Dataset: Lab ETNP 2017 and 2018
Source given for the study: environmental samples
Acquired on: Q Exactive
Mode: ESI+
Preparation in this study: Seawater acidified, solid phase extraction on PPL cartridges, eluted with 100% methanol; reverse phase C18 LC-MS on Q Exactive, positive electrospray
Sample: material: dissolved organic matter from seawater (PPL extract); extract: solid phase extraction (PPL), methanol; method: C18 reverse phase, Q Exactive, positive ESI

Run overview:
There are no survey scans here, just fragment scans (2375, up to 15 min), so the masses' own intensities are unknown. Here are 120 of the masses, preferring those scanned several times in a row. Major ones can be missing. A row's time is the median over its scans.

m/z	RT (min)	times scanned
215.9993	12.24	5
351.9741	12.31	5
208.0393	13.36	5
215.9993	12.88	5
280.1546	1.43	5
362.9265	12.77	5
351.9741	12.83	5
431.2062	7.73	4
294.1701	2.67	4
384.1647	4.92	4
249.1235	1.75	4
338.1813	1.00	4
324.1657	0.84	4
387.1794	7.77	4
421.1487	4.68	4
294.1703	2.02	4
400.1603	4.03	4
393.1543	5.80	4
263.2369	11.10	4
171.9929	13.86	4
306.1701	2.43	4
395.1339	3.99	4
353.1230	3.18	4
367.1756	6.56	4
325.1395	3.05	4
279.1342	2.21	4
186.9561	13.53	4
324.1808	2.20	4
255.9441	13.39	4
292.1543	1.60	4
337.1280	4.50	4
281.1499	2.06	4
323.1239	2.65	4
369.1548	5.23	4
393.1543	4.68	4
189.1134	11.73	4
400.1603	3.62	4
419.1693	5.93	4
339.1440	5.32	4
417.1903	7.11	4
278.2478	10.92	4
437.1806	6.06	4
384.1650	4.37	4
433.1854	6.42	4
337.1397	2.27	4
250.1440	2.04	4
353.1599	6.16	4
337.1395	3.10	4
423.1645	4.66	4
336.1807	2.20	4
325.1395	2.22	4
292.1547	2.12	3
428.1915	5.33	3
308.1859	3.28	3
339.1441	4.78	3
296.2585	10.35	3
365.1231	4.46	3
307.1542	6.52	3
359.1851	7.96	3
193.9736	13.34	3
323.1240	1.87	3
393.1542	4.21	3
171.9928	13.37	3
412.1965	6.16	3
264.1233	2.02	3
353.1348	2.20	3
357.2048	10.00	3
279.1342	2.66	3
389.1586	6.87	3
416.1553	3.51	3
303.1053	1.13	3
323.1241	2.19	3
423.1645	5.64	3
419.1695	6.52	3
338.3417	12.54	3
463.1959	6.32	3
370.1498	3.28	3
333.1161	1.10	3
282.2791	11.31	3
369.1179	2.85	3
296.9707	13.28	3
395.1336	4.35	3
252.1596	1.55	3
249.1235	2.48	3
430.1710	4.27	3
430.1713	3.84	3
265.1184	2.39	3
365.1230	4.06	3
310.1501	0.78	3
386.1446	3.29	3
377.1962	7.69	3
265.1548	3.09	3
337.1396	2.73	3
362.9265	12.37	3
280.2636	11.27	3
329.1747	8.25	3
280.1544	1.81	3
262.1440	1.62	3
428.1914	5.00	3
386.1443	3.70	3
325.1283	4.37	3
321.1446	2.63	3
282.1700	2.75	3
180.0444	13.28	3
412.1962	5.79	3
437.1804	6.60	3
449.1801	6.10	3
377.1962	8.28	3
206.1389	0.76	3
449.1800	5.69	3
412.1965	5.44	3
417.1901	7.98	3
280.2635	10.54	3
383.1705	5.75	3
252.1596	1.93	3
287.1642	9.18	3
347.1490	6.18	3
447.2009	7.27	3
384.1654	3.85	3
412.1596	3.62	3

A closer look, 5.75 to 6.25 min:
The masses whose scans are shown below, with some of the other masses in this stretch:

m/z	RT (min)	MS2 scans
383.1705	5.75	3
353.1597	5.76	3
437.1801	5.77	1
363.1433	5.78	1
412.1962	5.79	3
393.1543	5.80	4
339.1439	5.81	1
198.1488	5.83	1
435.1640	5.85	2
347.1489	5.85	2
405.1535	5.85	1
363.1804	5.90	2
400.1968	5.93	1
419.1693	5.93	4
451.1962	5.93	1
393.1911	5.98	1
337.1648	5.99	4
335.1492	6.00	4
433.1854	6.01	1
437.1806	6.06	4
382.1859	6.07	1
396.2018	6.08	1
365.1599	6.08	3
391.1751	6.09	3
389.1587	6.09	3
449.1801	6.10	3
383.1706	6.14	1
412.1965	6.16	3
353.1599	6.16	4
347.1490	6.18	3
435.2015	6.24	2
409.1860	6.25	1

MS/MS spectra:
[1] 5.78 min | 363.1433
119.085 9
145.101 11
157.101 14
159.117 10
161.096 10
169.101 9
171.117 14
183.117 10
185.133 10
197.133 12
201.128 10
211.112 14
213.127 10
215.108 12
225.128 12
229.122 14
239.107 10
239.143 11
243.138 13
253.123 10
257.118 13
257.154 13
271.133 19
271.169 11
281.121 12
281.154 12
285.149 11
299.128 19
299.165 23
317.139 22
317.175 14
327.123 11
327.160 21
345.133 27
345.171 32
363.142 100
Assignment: Ion C19H23O7+, likely [M+H]+ of C19H22O7; structure open. Confidence 0.90.
Fragment ions: 363.142 precursor; 345.133 C19H21O6+; 327.123 C19H19O5+; 317.139 C18H21O5+; 299.128 C18H19O4+; 285.149 C18H21O3+; 271.133 C17H19O3+; 257.154 C17H21O2+; 257.118 C16H17O3+; 253.123 C17H17O2+; 243.138 C16H19O2+; 239.143 C17H19O+; 239.107 C16H15O2+; 229.122 C15H17O2+; 225.128 C16H17O+; 215.108 C14H15O2+; 213.127 C15H17O+; 211.112 C15H15O+; 201.128 C14H17O+; 197.133 C15H17+; 185.133 C14H17+; 183.117 C14H15+; 171.117 C13H15+; 169.101 C13H13+; 161.096 C11H13O+; 159.117 C12H15+; 157.101 C12H13+; 145.101 C11H13+; 119.085 C9H11+

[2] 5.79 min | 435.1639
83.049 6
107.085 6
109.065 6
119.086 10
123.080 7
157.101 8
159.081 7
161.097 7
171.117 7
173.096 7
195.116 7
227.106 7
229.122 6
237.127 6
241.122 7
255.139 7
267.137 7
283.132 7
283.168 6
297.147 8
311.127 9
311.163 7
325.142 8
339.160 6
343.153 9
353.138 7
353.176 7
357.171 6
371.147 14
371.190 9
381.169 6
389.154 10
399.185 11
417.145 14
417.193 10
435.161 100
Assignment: Reads as metal adduct ion. Confidence 0.54.

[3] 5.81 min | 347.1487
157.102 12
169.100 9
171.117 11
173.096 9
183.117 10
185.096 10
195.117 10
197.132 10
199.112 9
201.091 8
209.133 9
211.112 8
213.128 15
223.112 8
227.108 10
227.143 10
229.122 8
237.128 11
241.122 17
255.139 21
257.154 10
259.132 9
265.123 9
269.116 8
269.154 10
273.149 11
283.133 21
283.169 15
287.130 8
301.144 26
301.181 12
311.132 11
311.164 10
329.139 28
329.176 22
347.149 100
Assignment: Ion C19H23O6+, likely [M+H]+ of C19H22O6; structure open. Confidence 0.78.
Fragment ions: 347.149 precursor; 329.139 C19H21O5+; 301.144 C18H21O4+; 283.133 C18H19O3+; 273.149 C17H21O3+; 269.154 C18H21O2+; 269.116 C17H17O3+; 265.123 C18H17O2+; 259.132 C16H19O3+; 257.154 C17H21O2+; 255.139 C17H19O2+; 241.122 C16H17O2+; 237.128 C17H17O+; 229.122 C15H17O2+; 227.143 C16H19O+; 227.108 C15H15O2+; 223.112 C16H15O+; 213.128 C15H17O+; 211.112 C15H15O+; 209.133 C16H17+; 201.091 C13H13O2+; 199.112 C14H15O+; 197.132 C15H17+; 195.117 C15H15+; 185.096 C13H13O+; 183.117 C14H15+; 173.096 C12H13O+; 171.117 C13H15+; 169.100 C13H13+; 157.102 C12H13+
Possible structures for C19H22O6 [M+H]+ (probability): Gibberellic acid, C=C1CC23CC1(O)CCC2C12C=CC(O)C(C)(C(=O)O1)C2C3C(=O)O, p=0.09; Ponalactone A, CC(C)C1OC(=O)C=C2C1=CC1OC(=O)C3(C)C(O)C4OC4C2(C)C13, p=0.06; something else, p=0.85

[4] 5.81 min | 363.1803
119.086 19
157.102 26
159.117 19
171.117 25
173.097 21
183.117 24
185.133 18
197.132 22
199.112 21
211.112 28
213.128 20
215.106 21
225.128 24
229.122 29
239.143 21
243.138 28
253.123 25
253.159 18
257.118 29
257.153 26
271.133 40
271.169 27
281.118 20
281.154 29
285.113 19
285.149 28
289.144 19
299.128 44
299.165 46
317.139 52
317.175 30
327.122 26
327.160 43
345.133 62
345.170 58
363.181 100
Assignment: Ion C20H27O6+, likely [M+H]+ of C20H26O6; structure open. Confidence 0.91.
Fragment ions: 363.181 precursor; 345.170 C20H25O5+; 327.160 C20H23O4+; 317.175 C19H25O4+; 317.139 C18H21O5+; 299.165 C19H23O3+; 299.128 C18H19O4+; 289.144 C17H21O4+; 285.149 C18H21O3+; 285.113 C17H17O4+; 281.154 C19H21O2+; 281.118 C18H17O3+; 271.169 C18H23O2+; 271.133 C17H19O3+; 257.153 C17H21O2+; 257.118 C16H17O3+; 253.159 C18H21O+; 253.123 C17H17O2+; 243.138 C16H19O2+; 239.143 C17H19O+; 229.122 C15H17O2+; 225.128 C16H17O+; 215.106 C14H15O2+; 213.128 C15H17O+; 211.112 C15H15O+; 199.112 C14H15O+; 197.132 C15H17+; 185.133 C14H17+; 183.117 C14H15+; 173.097 C12H13O+; 171.117 C13H15+; 159.117 C12H15+; 157.102 C12H13+; 119.086 C9H11+

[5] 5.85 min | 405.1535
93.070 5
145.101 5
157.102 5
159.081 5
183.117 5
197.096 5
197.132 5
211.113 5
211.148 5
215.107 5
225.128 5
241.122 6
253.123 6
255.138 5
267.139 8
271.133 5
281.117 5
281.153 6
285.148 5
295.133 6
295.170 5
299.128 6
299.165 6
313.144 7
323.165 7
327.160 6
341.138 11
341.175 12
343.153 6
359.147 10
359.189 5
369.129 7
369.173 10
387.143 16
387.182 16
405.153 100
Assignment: Ion formula probably C21H25O8+. A better scan would help confirm this. Confidence 0.81.
Fragment ions: 405.153 precursor; 387.143 C21H23O7+; 341.138 C20H21O5+; 327.160 C20H23O4+; 313.144 C19H21O4+; 299.165 C19H23O3+; 299.128 C18H19O4+; 295.133 C19H19O3+; 285.148 C18H21O3+; 281.153 C19H21O2+; 281.117 C18H17O3+; 271.133 C17H19O3+; 267.139 C18H19O2+; 255.138 C17H19O2+; 253.123 C17H17O2+; 241.122 C16H17O2+; 225.128 C16H17O+; 215.107 C14H15O2+; 211.148 C16H19+; 197.132 C15H17+; 197.096 C14H13O+; 183.117 C14H15+; 159.081 C11H11O+; 157.102 C12H13+; 145.101 C11H13+; 93.070 C7H9+

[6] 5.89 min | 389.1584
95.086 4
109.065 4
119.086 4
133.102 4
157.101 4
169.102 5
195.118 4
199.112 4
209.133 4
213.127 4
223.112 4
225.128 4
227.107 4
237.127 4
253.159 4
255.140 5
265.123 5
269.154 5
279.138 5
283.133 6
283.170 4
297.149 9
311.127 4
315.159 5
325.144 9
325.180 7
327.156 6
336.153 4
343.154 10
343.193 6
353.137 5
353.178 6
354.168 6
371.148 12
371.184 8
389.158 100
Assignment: Ion formula probably C21H25O7+. This ion alone may not settle the call. Confidence 0.77.
Fragment ions: 389.158 precursor; 343.154 C20H23O5+; 325.144 C20H21O4+; 315.159 C19H23O4+; 311.127 C19H19O4+; 297.149 C19H21O3+; 283.170 C19H23O2+; 283.133 C18H19O3+; 279.138 C19H19O2+; 269.154 C18H21O2+; 265.123 C18H17O2+; 253.159 C18H21O+; 237.127 C17H17O+; 227.107 C15H15O2+; 225.128 C16H17O+; 223.112 C16H15O+; 213.127 C15H17O+; 209.133 C16H17+; 199.112 C14H15O+; 195.118 C15H15+; 169.102 C13H13+; 157.101 C12H13+; 133.102 C10H13+; 119.086 C9H11+; 109.065 C7H9O+; 95.086 C7H11+

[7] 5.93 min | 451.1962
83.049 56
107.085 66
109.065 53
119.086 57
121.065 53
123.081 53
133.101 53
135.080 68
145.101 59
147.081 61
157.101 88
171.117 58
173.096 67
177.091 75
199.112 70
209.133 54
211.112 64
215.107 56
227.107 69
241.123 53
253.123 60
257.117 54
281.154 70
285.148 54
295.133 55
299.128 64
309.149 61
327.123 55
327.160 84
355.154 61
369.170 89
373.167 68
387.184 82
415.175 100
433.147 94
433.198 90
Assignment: Ion formula probably C23H31O9+. Confidence 0.65.
Fragment ions: 415.175 C23H27O7+; 369.170 C22H25O5+; 355.154 C21H23O5+; 327.160 C20H23O4+; 309.149 C20H21O3+; 299.128 C18H19O4+; 285.148 C18H21O3+; 281.154 C19H21O2+; 257.117 C16H17O3+; 253.123 C17H17O2+; 241.123 C16H17O2+; 227.107 C15H15O2+; 215.107 C14H15O2+; 211.112 C15H15O+; 209.133 C16H17+; 199.112 C14H15O+; 177.091 C11H13O2+; 173.096 C12H13O+; 171.117 C13H15+; 157.101 C12H13+; 147.081 C10H11O+; 145.101 C11H13+; 135.080 C9H11O+; 133.101 C10H13+; 123.081 C8H11O+; 121.065 C8H9O+; 119.086 C9H11+; 109.065 C7H9O+; 107.085 C8H11+; 83.049 C5H7O+

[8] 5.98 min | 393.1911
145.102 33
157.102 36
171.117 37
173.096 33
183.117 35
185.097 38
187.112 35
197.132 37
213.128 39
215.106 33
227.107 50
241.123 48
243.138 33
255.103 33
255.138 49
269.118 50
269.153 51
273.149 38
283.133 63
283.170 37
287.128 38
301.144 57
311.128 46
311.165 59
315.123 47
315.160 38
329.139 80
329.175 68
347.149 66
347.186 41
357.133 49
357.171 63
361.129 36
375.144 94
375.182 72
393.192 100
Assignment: Ion C21H29O7+, likely [M+H]+ of C21H28O7; structure open. Confidence 0.89.
Fragment ions: 393.192 precursor; 357.171 C21H25O5+; 347.186 C20H27O5+; 347.149 C19H23O6+; 329.175 C20H25O4+; 329.139 C19H21O5+; 315.160 C19H23O4+; 315.123 C18H19O5+; 311.165 C20H23O3+; 311.128 C19H19O4+; 301.144 C18H21O4+; 287.128 C17H19O4+; 283.170 C19H23O2+; 283.133 C18H19O3+; 273.149 C17H21O3+; 255.138 C17H19O2+; 243.138 C16H19O2+; 241.123 C16H17O2+; 227.107 C15H15O2+; 215.106 C14H15O2+; 213.128 C15H17O+; 197.132 C15H17+; 187.112 C13H15O+; 185.097 C13H13O+; 183.117 C14H15+; 173.096 C12H13O+; 171.117 C13H15+; 157.102 C12H13+; 145.102 C11H13+

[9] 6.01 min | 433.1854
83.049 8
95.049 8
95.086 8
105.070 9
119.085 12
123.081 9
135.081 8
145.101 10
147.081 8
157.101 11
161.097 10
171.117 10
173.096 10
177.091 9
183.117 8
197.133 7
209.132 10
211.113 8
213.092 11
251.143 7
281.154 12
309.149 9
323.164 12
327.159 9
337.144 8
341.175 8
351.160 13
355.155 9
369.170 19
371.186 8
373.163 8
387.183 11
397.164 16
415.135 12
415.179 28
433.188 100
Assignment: Ion C23H29O8+, likely [M+H]+ of C23H28O8; structure open. Confidence 0.83.
Fragment ions: 433.188 precursor; 397.164 C23H25O6+; 371.186 C22H27O5+; 369.170 C22H25O5+; 355.155 C21H23O5+; 351.160 C22H23O4+; 341.175 C21H25O4+; 337.144 C21H21O4+; 327.159 C20H23O4+; 323.164 C21H23O3+; 309.149 C20H21O3+; 281.154 C19H21O2+; 251.143 C18H19O+; 213.092 C14H13O2+; 211.113 C15H15O+; 209.132 C16H17+; 197.133 C15H17+; 183.117 C14H15+; 177.091 C11H13O2+; 173.096 C12H13O+; 171.117 C13H15+; 161.097 C11H13O+; 157.101 C12H13+; 147.081 C10H11O+; 145.101 C11H13+; 135.081 C9H11O+; 123.081 C8H11O+; 119.085 C9H11+; 105.070 C8H9+; 95.086 C7H11+; 95.049 C6H7O+; 83.049 C5H7O+

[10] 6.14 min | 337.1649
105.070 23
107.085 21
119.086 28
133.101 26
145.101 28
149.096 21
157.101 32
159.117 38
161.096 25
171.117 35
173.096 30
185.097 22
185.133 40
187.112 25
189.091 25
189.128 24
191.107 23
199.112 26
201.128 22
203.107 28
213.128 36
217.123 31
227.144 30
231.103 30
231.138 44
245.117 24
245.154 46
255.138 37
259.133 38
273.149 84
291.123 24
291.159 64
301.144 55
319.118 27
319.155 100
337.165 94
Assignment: The ion is C18H25O6+. Confidence 1.00.
Fragment ions: 337.165 precursor; 319.155 C18H23O5+; 301.144 C18H21O4+; 291.159 C17H23O4+; 291.123 C16H19O5+; 273.149 C17H21O3+; 259.133 C16H19O3+; 255.138 C17H19O2+; 245.154 C16H21O2+; 245.117 C15H17O3+; 231.138 C15H19O2+; 231.103 C14H15O3+; 227.144 C16H19O+; 217.123 C14H17O2+; 213.128 C15H17O+; 203.107 C13H15O2+; 201.128 C14H17O+; 199.112 C14H15O+; 191.107 C12H15O2+; 189.128 C13H17O+; 189.091 C12H13O2+; 187.112 C13H15O+; 185.133 C14H17+; 185.097 C13H13O+; 173.096 C12H13O+; 171.117 C13H15+; 161.096 C11H13O+; 159.117 C12H15+; 157.101 C12H13+; 149.096 C10H13O+; 145.101 C11H13+; 133.101 C10H13+; 119.086 C9H11+; 107.085 C8H11+; 105.070 C8H9+

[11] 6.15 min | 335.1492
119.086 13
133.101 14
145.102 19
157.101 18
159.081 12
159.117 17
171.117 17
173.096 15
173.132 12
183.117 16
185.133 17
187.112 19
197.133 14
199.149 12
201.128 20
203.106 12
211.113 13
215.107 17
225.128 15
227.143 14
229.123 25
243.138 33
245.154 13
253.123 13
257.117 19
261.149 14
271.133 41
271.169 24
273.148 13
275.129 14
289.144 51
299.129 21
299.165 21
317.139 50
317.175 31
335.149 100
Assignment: The ion is C18H23O6+. Confidence 1.00.
Fragment ions: 335.149 precursor; 317.139 C18H21O5+; 299.129 C18H19O4+; 289.144 C17H21O4+; 275.129 C16H19O4+; 273.148 C17H21O3+; 271.133 C17H19O3+; 261.149 C16H21O3+; 257.117 C16H17O3+; 253.123 C17H17O2+; 245.154 C16H21O2+; 243.138 C16H19O2+; 229.123 C15H17O2+; 227.143 C16H19O+; 225.128 C16H17O+; 215.107 C14H15O2+; 211.113 C15H15O+; 203.106 C13H15O2+; 201.128 C14H17O+; 199.149 C15H19+; 197.133 C15H17+; 187.112 C13H15O+; 185.133 C14H17+; 183.117 C14H15+; 173.132 C13H17+; 173.096 C12H13O+; 171.117 C13H15+; 159.117 C12H15+; 159.081 C11H11O+; 157.101 C12H13+; 145.102 C11H13+; 133.101 C10H13+; 119.086 C9H11+

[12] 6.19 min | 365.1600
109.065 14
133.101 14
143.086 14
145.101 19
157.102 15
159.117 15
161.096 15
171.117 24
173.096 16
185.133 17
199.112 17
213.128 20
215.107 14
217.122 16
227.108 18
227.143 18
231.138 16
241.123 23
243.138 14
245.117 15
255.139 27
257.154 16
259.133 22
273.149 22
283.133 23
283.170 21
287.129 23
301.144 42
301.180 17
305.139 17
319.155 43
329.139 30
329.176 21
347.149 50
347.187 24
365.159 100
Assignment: The ion is C19H25O7+. Confidence 1.00.
Fragment ions: 365.159 precursor; 347.149 C19H23O6+; 329.139 C19H21O5+; 319.155 C18H23O5+; 305.139 C17H21O5+; 301.144 C18H21O4+; 287.129 C17H19O4+; 283.133 C18H19O3+; 273.149 C17H21O3+; 259.133 C16H19O3+; 257.154 C17H21O2+; 255.139 C17H19O2+; 245.117 C15H17O3+; 243.138 C16H19O2+; 241.123 C16H17O2+; 231.138 C15H19O2+; 227.143 C16H19O+; 227.108 C15H15O2+; 217.122 C14H17O2+; 215.107 C14H15O2+; 213.128 C15H17O+; 199.112 C14H15O+; 185.133 C14H17+; 173.096 C12H13O+; 171.117 C13H15+; 161.096 C11H13O+; 159.117 C12H15+; 157.102 C12H13+; 145.101 C11H13+; 143.086 C11H11+; 133.101 C10H13+; 109.065 C7H9O+

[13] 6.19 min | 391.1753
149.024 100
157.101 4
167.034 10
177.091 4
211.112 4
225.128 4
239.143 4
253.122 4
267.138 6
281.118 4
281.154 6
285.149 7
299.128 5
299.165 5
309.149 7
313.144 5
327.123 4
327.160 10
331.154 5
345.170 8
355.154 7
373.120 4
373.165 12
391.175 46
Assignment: The ion is C21H27O7+. Confidence 1.00.
Fragment ions: 391.175 precursor; 373.165 C21H25O6+; 355.154 C21H23O5+; 345.170 C20H25O5+; 331.154 C19H23O5+; 327.160 C20H23O4+; 327.123 C19H19O5+; 313.144 C19H21O4+; 309.149 C20H21O3+; 299.165 C19H23O3+; 299.128 C18H19O4+; 285.149 C18H21O3+; 281.154 C19H21O2+; 281.118 C18H17O3+; 267.138 C18H19O2+; 253.122 C17H17O2+; 239.143 C17H19O+; 225.128 C16H17O+; 211.112 C15H15O+; 177.091 C11H13O2+; 167.034 C8H7O4+; 157.101 C12H13+; 149.024 C8H5O3+

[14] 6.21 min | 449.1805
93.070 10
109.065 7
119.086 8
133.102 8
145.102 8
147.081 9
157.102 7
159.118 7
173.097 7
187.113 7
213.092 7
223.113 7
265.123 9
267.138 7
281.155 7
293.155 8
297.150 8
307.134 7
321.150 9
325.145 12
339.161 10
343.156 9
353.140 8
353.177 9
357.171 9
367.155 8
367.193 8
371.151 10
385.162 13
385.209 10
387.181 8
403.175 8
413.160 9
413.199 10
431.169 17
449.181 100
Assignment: The ion is C23H29O9+. Confidence 0.99.
Fragment ions: 449.181 precursor; 431.169 C23H27O8+; 413.160 C23H25O7+; 403.175 C22H27O7+; 387.181 C22H27O6+; 367.155 C22H23O5+; 357.171 C21H25O5+; 307.134 C20H19O3+; 297.150 C19H21O3+; 293.155 C20H21O2+; 281.155 C19H21O2+; 267.138 C18H19O2+; 265.123 C18H17O2+; 213.092 C14H13O2+; 187.113 C13H15O+; 173.097 C12H13O+; 159.118 C12H15+; 157.102 C12H13+; 147.081 C10H11O+; 145.102 C11H13+; 133.102 C10H13+; 119.086 C9H11+; 109.065 C7H9O+; 93.070 C7H9+

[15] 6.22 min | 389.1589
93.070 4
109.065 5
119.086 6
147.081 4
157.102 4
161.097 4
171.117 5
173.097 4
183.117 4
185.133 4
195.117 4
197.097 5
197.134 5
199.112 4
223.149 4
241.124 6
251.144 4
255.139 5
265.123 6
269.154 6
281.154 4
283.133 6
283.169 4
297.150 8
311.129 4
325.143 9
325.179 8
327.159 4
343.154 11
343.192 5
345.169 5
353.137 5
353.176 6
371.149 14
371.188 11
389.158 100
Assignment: The ion is C21H25O7+. Possibly formed in the source. Confidence 0.94.
Fragment ions: 389.158 precursor; 371.149 C21H23O6+; 353.137 C21H21O5+; 345.169 C20H25O5+; 343.154 C20H23O5+; 327.159 C20H23O4+; 325.143 C20H21O4+; 311.129 C19H19O4+; 297.150 C19H21O3+; 283.169 C19H23O2+; 283.133 C18H19O3+; 281.154 C19H21O2+; 269.154 C18H21O2+; 265.123 C18H17O2+; 251.144 C18H19O+; 223.149 C17H19+; 199.112 C14H15O+; 197.097 C14H13O+; 195.117 C15H15+; 185.133 C14H17+; 183.117 C14H15+; 173.097 C12H13O+; 171.117 C13H15+; 161.097 C11H13O+; 157.102 C12H13+; 147.081 C10H11O+; 119.086 C9H11+; 109.065 C7H9O+; 93.070 C7H9+

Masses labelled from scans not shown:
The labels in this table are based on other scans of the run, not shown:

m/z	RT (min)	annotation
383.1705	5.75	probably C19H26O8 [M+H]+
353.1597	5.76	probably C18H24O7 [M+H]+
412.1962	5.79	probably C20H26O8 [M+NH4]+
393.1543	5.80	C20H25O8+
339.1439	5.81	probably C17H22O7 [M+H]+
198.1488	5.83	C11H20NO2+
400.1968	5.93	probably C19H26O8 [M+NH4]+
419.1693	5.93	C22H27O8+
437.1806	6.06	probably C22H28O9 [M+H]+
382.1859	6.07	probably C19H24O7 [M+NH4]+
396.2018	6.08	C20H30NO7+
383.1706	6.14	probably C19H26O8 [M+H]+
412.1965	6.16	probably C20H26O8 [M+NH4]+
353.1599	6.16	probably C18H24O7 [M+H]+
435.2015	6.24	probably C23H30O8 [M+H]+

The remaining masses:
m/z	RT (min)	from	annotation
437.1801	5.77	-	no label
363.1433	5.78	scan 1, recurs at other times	probably C19H22O7 [M+H]+ (perhaps background, or a peak's tail)
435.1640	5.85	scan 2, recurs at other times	probably a metal adduct ion (perhaps background, or a peak's tail)
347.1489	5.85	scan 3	probably C19H22O6 [M+H]+
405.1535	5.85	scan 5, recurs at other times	tentatively C21H25O8+ (perhaps background, or a peak's tail)
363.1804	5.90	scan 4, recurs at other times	probably C20H26O6 [M+H]+ (perhaps background, or a peak's tail)
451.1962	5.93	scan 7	tentatively C23H31O9+
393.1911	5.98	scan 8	probably C21H28O7 [M+H]+
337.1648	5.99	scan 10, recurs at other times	C18H25O6+ (perhaps background, or a peak's tail)
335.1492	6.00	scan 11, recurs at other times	C18H23O6+ (perhaps background, or a peak's tail)
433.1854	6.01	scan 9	probably C23H28O8 [M+H]+
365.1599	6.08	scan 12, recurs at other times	C19H25O7+ (perhaps background, or a peak's tail)
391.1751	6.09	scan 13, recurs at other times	C21H27O7+ (perhaps background, or a peak's tail)
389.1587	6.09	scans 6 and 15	tentatively C21H25O7+
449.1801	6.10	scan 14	C23H29O9+
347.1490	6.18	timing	probably [M+H-2H2O]+ of the molecule that gives 383.1706 (C19H26O8)
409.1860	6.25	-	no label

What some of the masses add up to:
- At 6.14 min, 2 masses probably come from one molecule, C19H26O8: 383.1706 [M+H]+ and 347.1490 [M+H-2H2O]+.